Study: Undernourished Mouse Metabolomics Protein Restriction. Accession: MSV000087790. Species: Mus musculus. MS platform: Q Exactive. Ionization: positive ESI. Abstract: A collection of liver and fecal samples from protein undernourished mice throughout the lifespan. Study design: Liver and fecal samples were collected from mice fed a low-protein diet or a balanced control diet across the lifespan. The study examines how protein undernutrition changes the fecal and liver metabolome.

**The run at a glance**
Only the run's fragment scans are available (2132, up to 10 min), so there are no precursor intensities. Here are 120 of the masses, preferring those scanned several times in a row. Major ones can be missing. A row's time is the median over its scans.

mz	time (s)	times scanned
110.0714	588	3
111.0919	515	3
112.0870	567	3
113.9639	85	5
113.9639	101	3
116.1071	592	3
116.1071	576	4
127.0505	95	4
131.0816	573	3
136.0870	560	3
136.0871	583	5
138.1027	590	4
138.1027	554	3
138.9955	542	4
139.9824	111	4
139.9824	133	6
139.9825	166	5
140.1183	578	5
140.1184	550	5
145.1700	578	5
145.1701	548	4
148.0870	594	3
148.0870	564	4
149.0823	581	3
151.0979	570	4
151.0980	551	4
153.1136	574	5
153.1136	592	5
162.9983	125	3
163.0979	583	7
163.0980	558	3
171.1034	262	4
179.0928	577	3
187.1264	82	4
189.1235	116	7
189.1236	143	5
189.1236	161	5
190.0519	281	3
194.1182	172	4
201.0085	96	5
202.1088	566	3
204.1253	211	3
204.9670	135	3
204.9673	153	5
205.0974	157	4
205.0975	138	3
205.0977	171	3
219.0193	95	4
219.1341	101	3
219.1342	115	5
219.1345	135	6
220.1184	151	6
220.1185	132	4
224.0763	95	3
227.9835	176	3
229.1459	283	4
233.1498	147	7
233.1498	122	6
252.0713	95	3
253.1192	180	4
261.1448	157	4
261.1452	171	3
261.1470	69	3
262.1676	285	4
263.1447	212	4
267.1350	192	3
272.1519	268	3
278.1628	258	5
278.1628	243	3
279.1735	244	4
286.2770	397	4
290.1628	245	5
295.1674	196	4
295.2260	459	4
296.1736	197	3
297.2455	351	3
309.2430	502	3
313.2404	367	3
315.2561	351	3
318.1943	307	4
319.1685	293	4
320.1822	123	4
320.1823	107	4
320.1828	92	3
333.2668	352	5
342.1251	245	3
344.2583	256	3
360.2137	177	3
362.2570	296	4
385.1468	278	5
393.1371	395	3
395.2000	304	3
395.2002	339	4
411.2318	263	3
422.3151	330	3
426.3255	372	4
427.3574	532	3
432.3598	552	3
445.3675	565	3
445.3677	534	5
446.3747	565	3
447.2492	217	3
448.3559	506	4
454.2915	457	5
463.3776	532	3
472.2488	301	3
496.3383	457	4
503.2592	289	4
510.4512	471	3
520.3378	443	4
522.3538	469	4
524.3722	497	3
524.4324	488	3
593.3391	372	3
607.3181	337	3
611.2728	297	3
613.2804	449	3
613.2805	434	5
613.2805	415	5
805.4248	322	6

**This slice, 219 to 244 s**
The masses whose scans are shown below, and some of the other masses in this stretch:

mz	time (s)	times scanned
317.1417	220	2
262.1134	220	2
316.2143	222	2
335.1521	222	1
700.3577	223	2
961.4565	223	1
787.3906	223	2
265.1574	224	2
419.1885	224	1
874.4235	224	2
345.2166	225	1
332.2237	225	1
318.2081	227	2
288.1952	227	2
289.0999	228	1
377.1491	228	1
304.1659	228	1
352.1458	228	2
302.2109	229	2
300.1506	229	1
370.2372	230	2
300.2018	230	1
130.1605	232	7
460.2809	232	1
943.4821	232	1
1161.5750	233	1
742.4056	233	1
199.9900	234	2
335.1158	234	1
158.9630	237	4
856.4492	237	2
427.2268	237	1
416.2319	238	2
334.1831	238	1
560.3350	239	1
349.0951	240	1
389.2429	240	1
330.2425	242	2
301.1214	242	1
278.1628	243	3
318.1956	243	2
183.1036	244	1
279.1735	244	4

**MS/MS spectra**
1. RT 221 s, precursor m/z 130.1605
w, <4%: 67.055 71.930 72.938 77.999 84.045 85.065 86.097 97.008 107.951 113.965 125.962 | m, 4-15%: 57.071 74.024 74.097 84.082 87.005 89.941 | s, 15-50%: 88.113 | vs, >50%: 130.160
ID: The ion is C8H20N+. A better scan would help confirm this.
Peak formulas, by exact mass:
57.071 C4H9+ (loss of C4H11N)
74.097 C4H12N+ (loss of C4H8)
86.097 C5H12N+ (loss of C3H8)
88.113 C5H14N+ (loss of C3H6)
130.160 C8H20N+ precursor

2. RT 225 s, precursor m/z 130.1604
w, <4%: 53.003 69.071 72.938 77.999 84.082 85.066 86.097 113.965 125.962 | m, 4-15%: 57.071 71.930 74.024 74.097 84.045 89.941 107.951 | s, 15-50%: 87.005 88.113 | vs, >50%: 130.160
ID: Tentative composition C8H20N+. A better scan would help confirm this.
Peak formulas, by exact mass:
57.071 C4H9+ (loss of C4H11N)
74.097 C4H12N+ (loss of C4H8)
86.097 C5H12N+ (loss of C3H8)
88.113 C5H14N+ (loss of C3H6)
130.160 C8H20N+ precursor

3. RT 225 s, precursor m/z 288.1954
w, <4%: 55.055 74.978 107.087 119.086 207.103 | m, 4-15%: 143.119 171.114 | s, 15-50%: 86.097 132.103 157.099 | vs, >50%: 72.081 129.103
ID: Likely formula C13H25N3O4 ([M+H]+, ion C13H26N3O4+). A better scan would help confirm this.
Peak formulas, by exact mass:
72.081 C4H10N+
86.097 C5H12N+
129.103 C6H13N2O+ (loss of C7H13NO3)
132.103 C6H14NO2+ (loss of C7H12N2O2)
143.119 C7H15N2O+ (loss of C6H11NO3)
157.099 C7H13N2O2+ (loss of C6H13NO2)
171.114 C8H15N2O2+ (loss of C5H11NO2)
Structure candidates for C13H25N3O4 [M+H]+, most likely first:
Val-Gly-Ile, CCC(C)C(NC(=O)CNC(=O)C(N)C(C)C)C(=O)O: 0.10
Val-Gly-Leu, CC(C)CC(NC(=O)CNC(=O)C(N)C(C)C)C(=O)O: 0.08
something else: 0.82

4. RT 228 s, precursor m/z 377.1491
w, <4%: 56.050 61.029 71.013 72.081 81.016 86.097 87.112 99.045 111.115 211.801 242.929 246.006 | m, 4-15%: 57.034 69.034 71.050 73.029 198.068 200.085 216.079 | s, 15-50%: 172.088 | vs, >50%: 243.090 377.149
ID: [M+H]+ of C17H20N4O6; best candidate, uncertain: Riboflavin, Cc1cc2nc3c(=O)[nH]c(=O)nc-3n(CC(O)C(O)C(O)CO)c2cc1C. A better scan would help confirm this.
Peak formulas, by exact mass:
57.034 C3H5O+
61.029 C2H5O2+
69.034 C4H5O+
71.013 C3H3O2+
71.050 C4H7O+
72.081 C4H10N+
73.029 C3H5O2+
86.097 C5H12N+
99.045 C5H7O2+
172.088 C10H10N3+
198.068 C11H8N3O+ (loss of C6H13NO5)
243.090 C12H11N4O2+ (loss of C5H10O4)
377.149 C17H21N4O6+ precursor
Structure candidates for C17H20N4O6 [M+H]+, most likely first:
Riboflavin, Cc1cc2nc3c(=O)[nH]c(=O)nc-3n(CC(O)C(O)C(O)CO)c2cc1C: 0.58
Cc1cc2nc3[nH]c(=O)n(CC(O)C(O)C(O)CO)c(=O)c3nc2cc1C: 0.05
Cc1cc2nc(-c3nnco3)c(=O)n(CC(O)C(O)C(O)CO)c2cc1C: 0.04
something else: 0.33

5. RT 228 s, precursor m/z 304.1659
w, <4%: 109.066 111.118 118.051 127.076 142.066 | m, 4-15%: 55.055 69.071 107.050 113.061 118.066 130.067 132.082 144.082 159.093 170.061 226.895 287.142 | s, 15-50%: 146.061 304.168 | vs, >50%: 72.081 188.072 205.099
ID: Tentatively Val-trp, CC(C)C(N)C(=O)NC(Cc1c[nH]c2ccccc12)C(=O)O or a related isomer (C16H21N3O3, [M+H]+).
Peak formulas, by exact mass:
55.055 C4H7+
69.071 C5H9+
72.081 C4H10N+
107.050 C7H7O+ (loss of C9H15N3O2)
113.061 C6H9O2+ (loss of C10H13N3O)
118.066 C8H8N+ (loss of C8H14N2O3)
130.067 C9H8N+ (loss of C7H14N2O3)
132.082 C9H10N+ (loss of C7H12N2O3)
144.082 C10H10N+ (loss of C6H12N2O3)
146.061 C9H8NO+ (loss of C7H14N2O2)
159.093 C10H11N2+ (loss of C6H11NO3)
170.061 C11H8NO+ (loss of C5H14N2O2)
188.072 C11H10NO2+ (loss of C5H12N2O)
205.099 C11H13N2O2+ (loss of C5H9NO)
287.142 C16H19N2O3+ (loss of NH3)
304.168 C16H22N3O3+ precursor
Structure candidates for C16H21N3O3 [M+H]+, most likely first:
Val-trp, CC(C)C(N)C(=O)NC(Cc1c[nH]c2ccccc12)C(=O)O: 0.37
2-(2-aminopentanoylamino)-3-(1H-indol-3-yl)propanoic acid, CCCC(N)C(=O)NC(Cc1c[nH]c2ccccc12)C(=O)O: 0.17
something else: 0.46

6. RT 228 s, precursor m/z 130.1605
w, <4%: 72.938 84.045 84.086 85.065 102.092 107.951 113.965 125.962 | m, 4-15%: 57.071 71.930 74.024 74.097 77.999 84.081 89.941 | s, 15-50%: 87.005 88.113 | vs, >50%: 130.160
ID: The ion is C8H20N+. A better scan would help confirm this.
Peak formulas, by exact mass:
57.071 C4H9+ (loss of C4H11N)
74.097 C4H12N+ (loss of C4H8)
88.113 C5H14N+ (loss of C3H6)
130.160 C8H20N+ precursor

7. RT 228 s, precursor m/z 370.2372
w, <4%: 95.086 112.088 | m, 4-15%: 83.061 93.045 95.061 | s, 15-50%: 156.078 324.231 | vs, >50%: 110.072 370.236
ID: Tentative composition C18H32N3O5+. A better scan would help confirm this.
Peak formulas, by exact mass:
83.061 C4H7N2+
93.045 C5H5N2+
95.061 C5H7N2+
110.072 C5H8N3+
156.078 C6H10N3O2+
324.231 C17H30N3O3+ (loss of CH2O2)
370.236 C18H32N3O5+ precursor

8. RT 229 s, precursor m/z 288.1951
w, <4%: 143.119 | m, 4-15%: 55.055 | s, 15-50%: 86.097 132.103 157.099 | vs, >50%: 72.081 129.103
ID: Likely formula C13H25N3O4 ([M+H]+, ion C13H26N3O4+). A better scan would help confirm this.
Peak formulas, by exact mass:
55.055 C4H7+
72.081 C4H10N+
86.097 C5H12N+
129.103 C6H13N2O+ (loss of C7H13NO3)
132.103 C6H14NO2+ (loss of C7H12N2O2)
157.099 C7H13N2O2+ (loss of C6H13NO2)
Structure candidates for C13H25N3O4 [M+H]+, most likely first:
Val-Gly-Ile, CCC(C)C(NC(=O)CNC(=O)C(N)C(C)C)C(=O)O: 0.10
Val-Gly-Leu, CC(C)CC(NC(=O)CNC(=O)C(N)C(C)C)C(=O)O: 0.08
something else: 0.82

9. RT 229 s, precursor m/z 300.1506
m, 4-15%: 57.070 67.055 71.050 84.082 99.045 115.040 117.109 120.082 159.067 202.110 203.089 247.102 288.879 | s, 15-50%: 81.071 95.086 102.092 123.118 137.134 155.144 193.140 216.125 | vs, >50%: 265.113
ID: Tentative composition C11H26NO6S+. A better scan would help confirm this.
Peak formulas, by exact mass:
57.070 C4H9+
67.055 C5H7+
71.050 C4H7O+
81.071 C6H9+
95.086 C7H11+
99.045 C5H7O2+
115.040 C5H7O3+
123.118 C9H15+
137.134 C10H17+
155.144 C10H19O+
159.067 C7H11O4+
202.110 C9H16NO4+
216.125 C10H18NO4+
247.102 C11H19O4S+ (loss of 2 H2O + NH3)
265.113 C11H21O5S+ (loss of H2O + NH3)

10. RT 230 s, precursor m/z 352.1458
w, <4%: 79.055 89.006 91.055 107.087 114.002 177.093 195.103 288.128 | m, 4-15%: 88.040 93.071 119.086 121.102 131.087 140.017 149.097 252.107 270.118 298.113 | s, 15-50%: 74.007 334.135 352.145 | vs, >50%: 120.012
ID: Tentative composition C14H26NO7S+. A better scan would help confirm this.
Peak formulas, by exact mass:
74.007 C2H4NS+
88.040 C3H6NO2+
93.071 C7H9+
119.086 C9H11+
120.012 C3H6NO2S+
121.102 C9H13+
131.087 C10H11+
149.097 C10H13O+
270.118 C13H20NO3S+
298.113 C14H20NO4S+ (loss of 3 H2O)
334.135 C14H24NO6S+ (loss of H2O)
352.145 C14H26NO7S+ precursor

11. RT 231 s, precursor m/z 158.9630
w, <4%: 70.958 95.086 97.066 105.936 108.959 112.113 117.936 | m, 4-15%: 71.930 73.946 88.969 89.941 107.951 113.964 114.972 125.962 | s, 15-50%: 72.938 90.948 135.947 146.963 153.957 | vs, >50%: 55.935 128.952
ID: Reads as salt cluster ion.

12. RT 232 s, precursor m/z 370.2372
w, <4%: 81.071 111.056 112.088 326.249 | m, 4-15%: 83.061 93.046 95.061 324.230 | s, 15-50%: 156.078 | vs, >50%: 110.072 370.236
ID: Tentative composition C18H32N3O5+. A better scan would help confirm this.
Peak formulas, by exact mass:
83.061 C4H7N2+
93.046 C5H5N2+
95.061 C5H7N2+
110.072 C5H8N3+
324.230 C17H30N3O3+ (loss of CH2O2)
370.236 C18H32N3O5+ precursor

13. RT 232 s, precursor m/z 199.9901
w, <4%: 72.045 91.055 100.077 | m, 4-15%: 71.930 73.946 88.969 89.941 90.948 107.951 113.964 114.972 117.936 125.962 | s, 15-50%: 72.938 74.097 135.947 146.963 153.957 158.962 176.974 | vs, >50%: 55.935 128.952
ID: Reads as inorganic or metal-containing ion.

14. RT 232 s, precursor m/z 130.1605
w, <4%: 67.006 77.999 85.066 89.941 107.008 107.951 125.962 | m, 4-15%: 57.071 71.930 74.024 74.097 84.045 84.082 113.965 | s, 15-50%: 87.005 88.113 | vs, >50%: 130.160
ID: Tentative composition C8H20N+. A better scan would help confirm this.
Peak formulas, by exact mass:
57.071 C4H9+ (loss of C4H11N)
74.097 C4H12N+ (loss of C4H8)
88.113 C5H14N+ (loss of C3H6)
130.160 C8H20N+ precursor

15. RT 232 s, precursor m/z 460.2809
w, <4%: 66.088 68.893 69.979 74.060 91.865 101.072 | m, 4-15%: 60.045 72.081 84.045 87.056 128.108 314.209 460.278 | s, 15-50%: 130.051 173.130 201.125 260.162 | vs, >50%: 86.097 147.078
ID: Likely formula C20H37N5O7 ([M+H]+, ion C20H38N5O7+).
Peak formulas, by exact mass:
60.045 C2H6NO+
72.081 C4H10N+
84.045 C4H6NO+
86.097 C5H12N+
87.056 C3H7N2O+
128.108 C7H14NO+
130.051 C5H8NO3+
147.078 C5H11N2O3+
173.130 C8H17N2O2+
201.125 C9H17N2O3+
260.162 C11H22N3O4+
314.209 C15H28N3O4+ (loss of C5H10N2O3)
460.278 C20H38N5O7+ precursor

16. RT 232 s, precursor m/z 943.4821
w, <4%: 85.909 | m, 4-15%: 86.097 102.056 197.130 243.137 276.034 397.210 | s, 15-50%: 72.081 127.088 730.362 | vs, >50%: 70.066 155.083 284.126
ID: Tentative composition C40H67N10O16+. A better scan would help confirm this.
Peak formulas, by exact mass:
70.066 C4H8N+
72.081 C4H10N+
86.097 C5H12N+
102.056 C4H8NO2+
127.088 C6H11N2O+
155.083 C7H11N2O2+
197.130 C10H17N2O2+

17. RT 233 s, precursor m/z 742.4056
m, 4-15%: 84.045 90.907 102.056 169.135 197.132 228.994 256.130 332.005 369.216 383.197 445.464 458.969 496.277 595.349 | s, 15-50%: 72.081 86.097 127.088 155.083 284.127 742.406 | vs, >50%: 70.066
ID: Tentatively CCC(C)C(NC(=O)C(CCC(=O)O)NC(=O)CNC(=O)C1CCCN1C(=O)C(N)C(C)C)C(=O)NC(C(=O)NC(CCC(=O)O)C(=O)O)C(C)C or a related isomer (C33H55N7O12, [M+H]+).
Peak formulas, by exact mass:
70.066 C4H8N+
72.081 C4H10N+
84.045 C4H6NO+
86.097 C5H12N+
102.056 C4H8NO2+
127.088 C6H11N2O+
155.083 C7H11N2O2+
169.135 C9H17N2O+
197.132 C15H17+
742.406 C33H56N7O12+ precursor
Structure candidates for C33H55N7O12 [M+H]+, most likely first:
CCC(C)C(NC(=O)C(CCC(=O)O)NC(=O)CNC(=O)C1CCCN1C(=O)C(N)C(C)C)C(=O)NC(C(=O)NC(CCC(=O)O)C(=O)O)C(C)C: 0.43
CC(C)CC(NC(=O)C(CCC(=O)O)NC(=O)CNC(=O)C1CCCN1C(=O)C(N)C(C)C)C(=O)NC(C(=O)NC(CCC(=O)O)C(=O)O)C(C)C (in silico): 0.03
something else: 0.54

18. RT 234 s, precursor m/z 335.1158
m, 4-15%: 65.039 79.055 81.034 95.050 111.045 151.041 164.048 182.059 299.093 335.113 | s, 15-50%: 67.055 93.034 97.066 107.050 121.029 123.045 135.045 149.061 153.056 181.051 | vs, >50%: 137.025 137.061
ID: Likely formula C17H18O7 ([M+H]+, ion C17H19O7+).
Peak formulas, by exact mass:
65.039 C5H5+
67.055 C5H7+
79.055 C6H7+
81.034 C5H5O+
93.034 C6H5O+
95.050 C6H7O+
97.066 C6H9O+
107.050 C7H7O+
111.045 C6H7O2+
121.029 C7H5O2+
123.045 C7H7O2+
135.045 C8H7O2+
137.025 C7H5O3+ (loss of C10H14O4)
137.061 C8H9O2+ (loss of C9H10O5)
149.061 C9H9O2+ (loss of C8H10O5)
151.041 C8H7O3+ (loss of C9H12O4)
153.056 C8H9O3+ (loss of C9H10O4)
181.051 C9H9O4+ (loss of C8H10O3)
299.093 C17H15O5+ (loss of 2 H2O)
335.113 C17H19O7+ precursor
Structure candidates for C17H18O7 [M+H]+, most likely first:
COc1cc(CO)ccc1OC(CO)C(=O)c1ccc(O)c(O)c1 (in silico): 0.19
something else: 0.81

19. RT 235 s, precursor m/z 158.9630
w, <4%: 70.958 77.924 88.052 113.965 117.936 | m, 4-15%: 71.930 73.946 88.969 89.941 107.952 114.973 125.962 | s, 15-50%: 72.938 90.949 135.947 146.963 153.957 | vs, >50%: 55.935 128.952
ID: Reads as salt cluster ion.

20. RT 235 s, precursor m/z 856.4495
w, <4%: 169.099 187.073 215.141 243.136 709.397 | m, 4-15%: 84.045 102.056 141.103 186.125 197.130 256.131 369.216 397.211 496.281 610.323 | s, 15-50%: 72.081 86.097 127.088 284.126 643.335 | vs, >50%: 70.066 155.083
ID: Likely formula C37H61N9O14 ([M+H]+, ion C37H62N9O14+). A better scan would help confirm this.
Peak formulas, by exact mass:
70.066 C4H8N+
72.081 C4H10N+
84.045 C4H6NO+
86.097 C5H12N+
102.056 C4H8NO2+
127.088 C6H11N2O+
141.103 C7H13N2O+
155.083 C7H11N2O2+
197.130 C10H17N2O2+

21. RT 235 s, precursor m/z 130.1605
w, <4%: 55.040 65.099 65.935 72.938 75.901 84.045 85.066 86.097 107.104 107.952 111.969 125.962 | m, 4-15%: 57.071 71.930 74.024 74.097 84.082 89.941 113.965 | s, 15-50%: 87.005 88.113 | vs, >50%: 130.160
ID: The ion is C8H20N+. Likely class: Organonitrogen compounds. A better scan would help confirm this.
Peak formulas, by exact mass:
57.071 C4H9+ (loss of C4H11N)
74.097 C4H12N+ (loss of C4H8)
86.097 C5H12N+ (loss of C3H8)
88.113 C5H14N+ (loss of C3H6)
130.160 C8H20N+ precursor

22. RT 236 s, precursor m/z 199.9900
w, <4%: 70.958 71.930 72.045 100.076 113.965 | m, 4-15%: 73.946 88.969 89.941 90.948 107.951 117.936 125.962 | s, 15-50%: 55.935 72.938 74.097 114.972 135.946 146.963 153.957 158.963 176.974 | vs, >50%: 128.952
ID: Reads as inorganic or metal-containing ion.

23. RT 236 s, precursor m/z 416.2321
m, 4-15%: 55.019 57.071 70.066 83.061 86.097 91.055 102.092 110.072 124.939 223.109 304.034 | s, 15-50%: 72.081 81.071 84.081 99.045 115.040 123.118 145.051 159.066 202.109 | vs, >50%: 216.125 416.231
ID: Likely formula C20H33NO8 ([M+H]+, ion C20H34NO8+). A better scan would help confirm this.
Peak formulas, by exact mass:
55.019 C3H3O+
57.071 C4H9+
70.066 C4H8N+
72.081 C4H10N+
81.071 C6H9+
84.081 C5H10N+
86.097 C5H12N+
91.055 C7H7+
99.045 C5H7O2+
102.092 C5H12NO+
115.040 C5H7O3+
123.118 C9H15+
145.051 C6H9O4+
159.066 C7H11O4+
202.109 C9H16NO4+
216.125 C10H18NO4+
416.231 C20H34NO8+ precursor

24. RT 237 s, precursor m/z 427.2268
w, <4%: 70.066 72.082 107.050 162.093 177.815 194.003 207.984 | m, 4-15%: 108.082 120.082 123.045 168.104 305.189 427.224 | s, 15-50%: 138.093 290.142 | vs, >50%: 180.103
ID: Tentative composition C24H31N2O5+. A better scan would help confirm this.
Peak formulas, by exact mass:
108.082 C7H10N+
120.082 C8H10N+
123.045 C7H7O2+
138.093 C8H12NO+
168.104 C9H14NO2+
180.103 C10H14NO2+
427.224 C24H31N2O5+ precursor

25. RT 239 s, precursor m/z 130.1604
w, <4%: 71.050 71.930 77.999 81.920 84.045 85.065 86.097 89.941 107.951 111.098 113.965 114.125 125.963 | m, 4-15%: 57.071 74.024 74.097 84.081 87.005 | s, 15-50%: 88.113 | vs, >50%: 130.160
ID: Tentative composition C8H20N+. A better scan would help confirm this.
Peak formulas, by exact mass:
57.071 C4H9+ (loss of C4H11N)
74.097 C4H12N+ (loss of C4H8)
88.113 C5H14N+ (loss of C3H6)
130.160 C8H20N+ precursor

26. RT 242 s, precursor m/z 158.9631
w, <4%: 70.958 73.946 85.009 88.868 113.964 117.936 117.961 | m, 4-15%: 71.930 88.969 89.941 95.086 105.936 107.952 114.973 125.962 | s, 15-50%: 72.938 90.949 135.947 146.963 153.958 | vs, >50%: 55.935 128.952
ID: Reads as salt cluster ion.

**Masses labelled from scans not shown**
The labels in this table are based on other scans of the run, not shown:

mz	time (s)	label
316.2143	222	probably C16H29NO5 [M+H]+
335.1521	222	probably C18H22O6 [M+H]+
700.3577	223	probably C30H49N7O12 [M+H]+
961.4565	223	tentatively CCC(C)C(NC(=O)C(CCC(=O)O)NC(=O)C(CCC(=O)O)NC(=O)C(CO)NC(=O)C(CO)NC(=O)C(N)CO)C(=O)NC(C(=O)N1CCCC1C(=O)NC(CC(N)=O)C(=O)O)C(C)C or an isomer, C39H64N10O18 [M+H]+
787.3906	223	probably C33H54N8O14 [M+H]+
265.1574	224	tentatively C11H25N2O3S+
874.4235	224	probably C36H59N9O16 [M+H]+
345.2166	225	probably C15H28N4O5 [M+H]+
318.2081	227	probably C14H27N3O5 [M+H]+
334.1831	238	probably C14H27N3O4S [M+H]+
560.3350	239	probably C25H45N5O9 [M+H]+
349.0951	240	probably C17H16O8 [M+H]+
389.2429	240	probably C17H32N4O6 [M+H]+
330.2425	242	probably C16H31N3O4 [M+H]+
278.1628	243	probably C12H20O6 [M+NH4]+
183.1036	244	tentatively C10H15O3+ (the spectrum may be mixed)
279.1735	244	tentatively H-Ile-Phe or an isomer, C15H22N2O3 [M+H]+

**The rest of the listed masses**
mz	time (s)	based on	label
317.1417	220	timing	probably [M+H-H2O]+ of the molecule that gives 335.1521 (C18H22O6)
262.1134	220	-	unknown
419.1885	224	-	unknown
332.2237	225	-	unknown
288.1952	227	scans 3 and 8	probably C13H25N3O4 [M+H]+
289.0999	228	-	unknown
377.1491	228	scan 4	tentatively Riboflavin, C17H20N4O6 [M+H]+
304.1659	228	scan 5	tentatively Val-trp or an isomer, C16H21N3O3 [M+H]+
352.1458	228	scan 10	tentatively C14H26NO7S+
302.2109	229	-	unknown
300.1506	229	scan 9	tentatively C11H26NO6S+
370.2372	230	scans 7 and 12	tentatively C18H32N3O5+
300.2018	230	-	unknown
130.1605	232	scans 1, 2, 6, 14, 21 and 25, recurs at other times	probably C8H20N+ (perhaps background, or a peak's tail)
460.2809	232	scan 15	probably C20H37N5O7 [M+H]+
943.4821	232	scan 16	tentatively C40H67N10O16+
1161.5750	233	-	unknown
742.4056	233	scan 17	tentatively CCC(C)C(NC(=O)C(CCC(=O)O)NC(=O)CNC(=O)C1CCCN1C(=O)C(N)C(C)C)C(=O)NC(C(=O)NC(CCC(=O)O)C(=O)O)C(C)C or an isomer, C33H55N7O12 [M+H]+
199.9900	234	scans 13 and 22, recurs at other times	probably an inorganic or metal-containing ion (perhaps background, or a peak's tail)
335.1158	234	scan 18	probably C17H18O7 [M+H]+
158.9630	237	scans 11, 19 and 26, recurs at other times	probably a salt cluster ion (perhaps background, or a peak's tail)
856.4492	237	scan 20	probably C37H61N9O14 [M+H]+
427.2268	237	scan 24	tentatively C24H31N2O5+
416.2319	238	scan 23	probably C20H33NO8 [M+H]+
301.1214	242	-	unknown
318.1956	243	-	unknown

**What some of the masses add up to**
- At 222 s, 2 masses probably come from one molecule, C18H22O6: 335.1521 [M+H]+ and 317.1417 [M+H-H2O]+.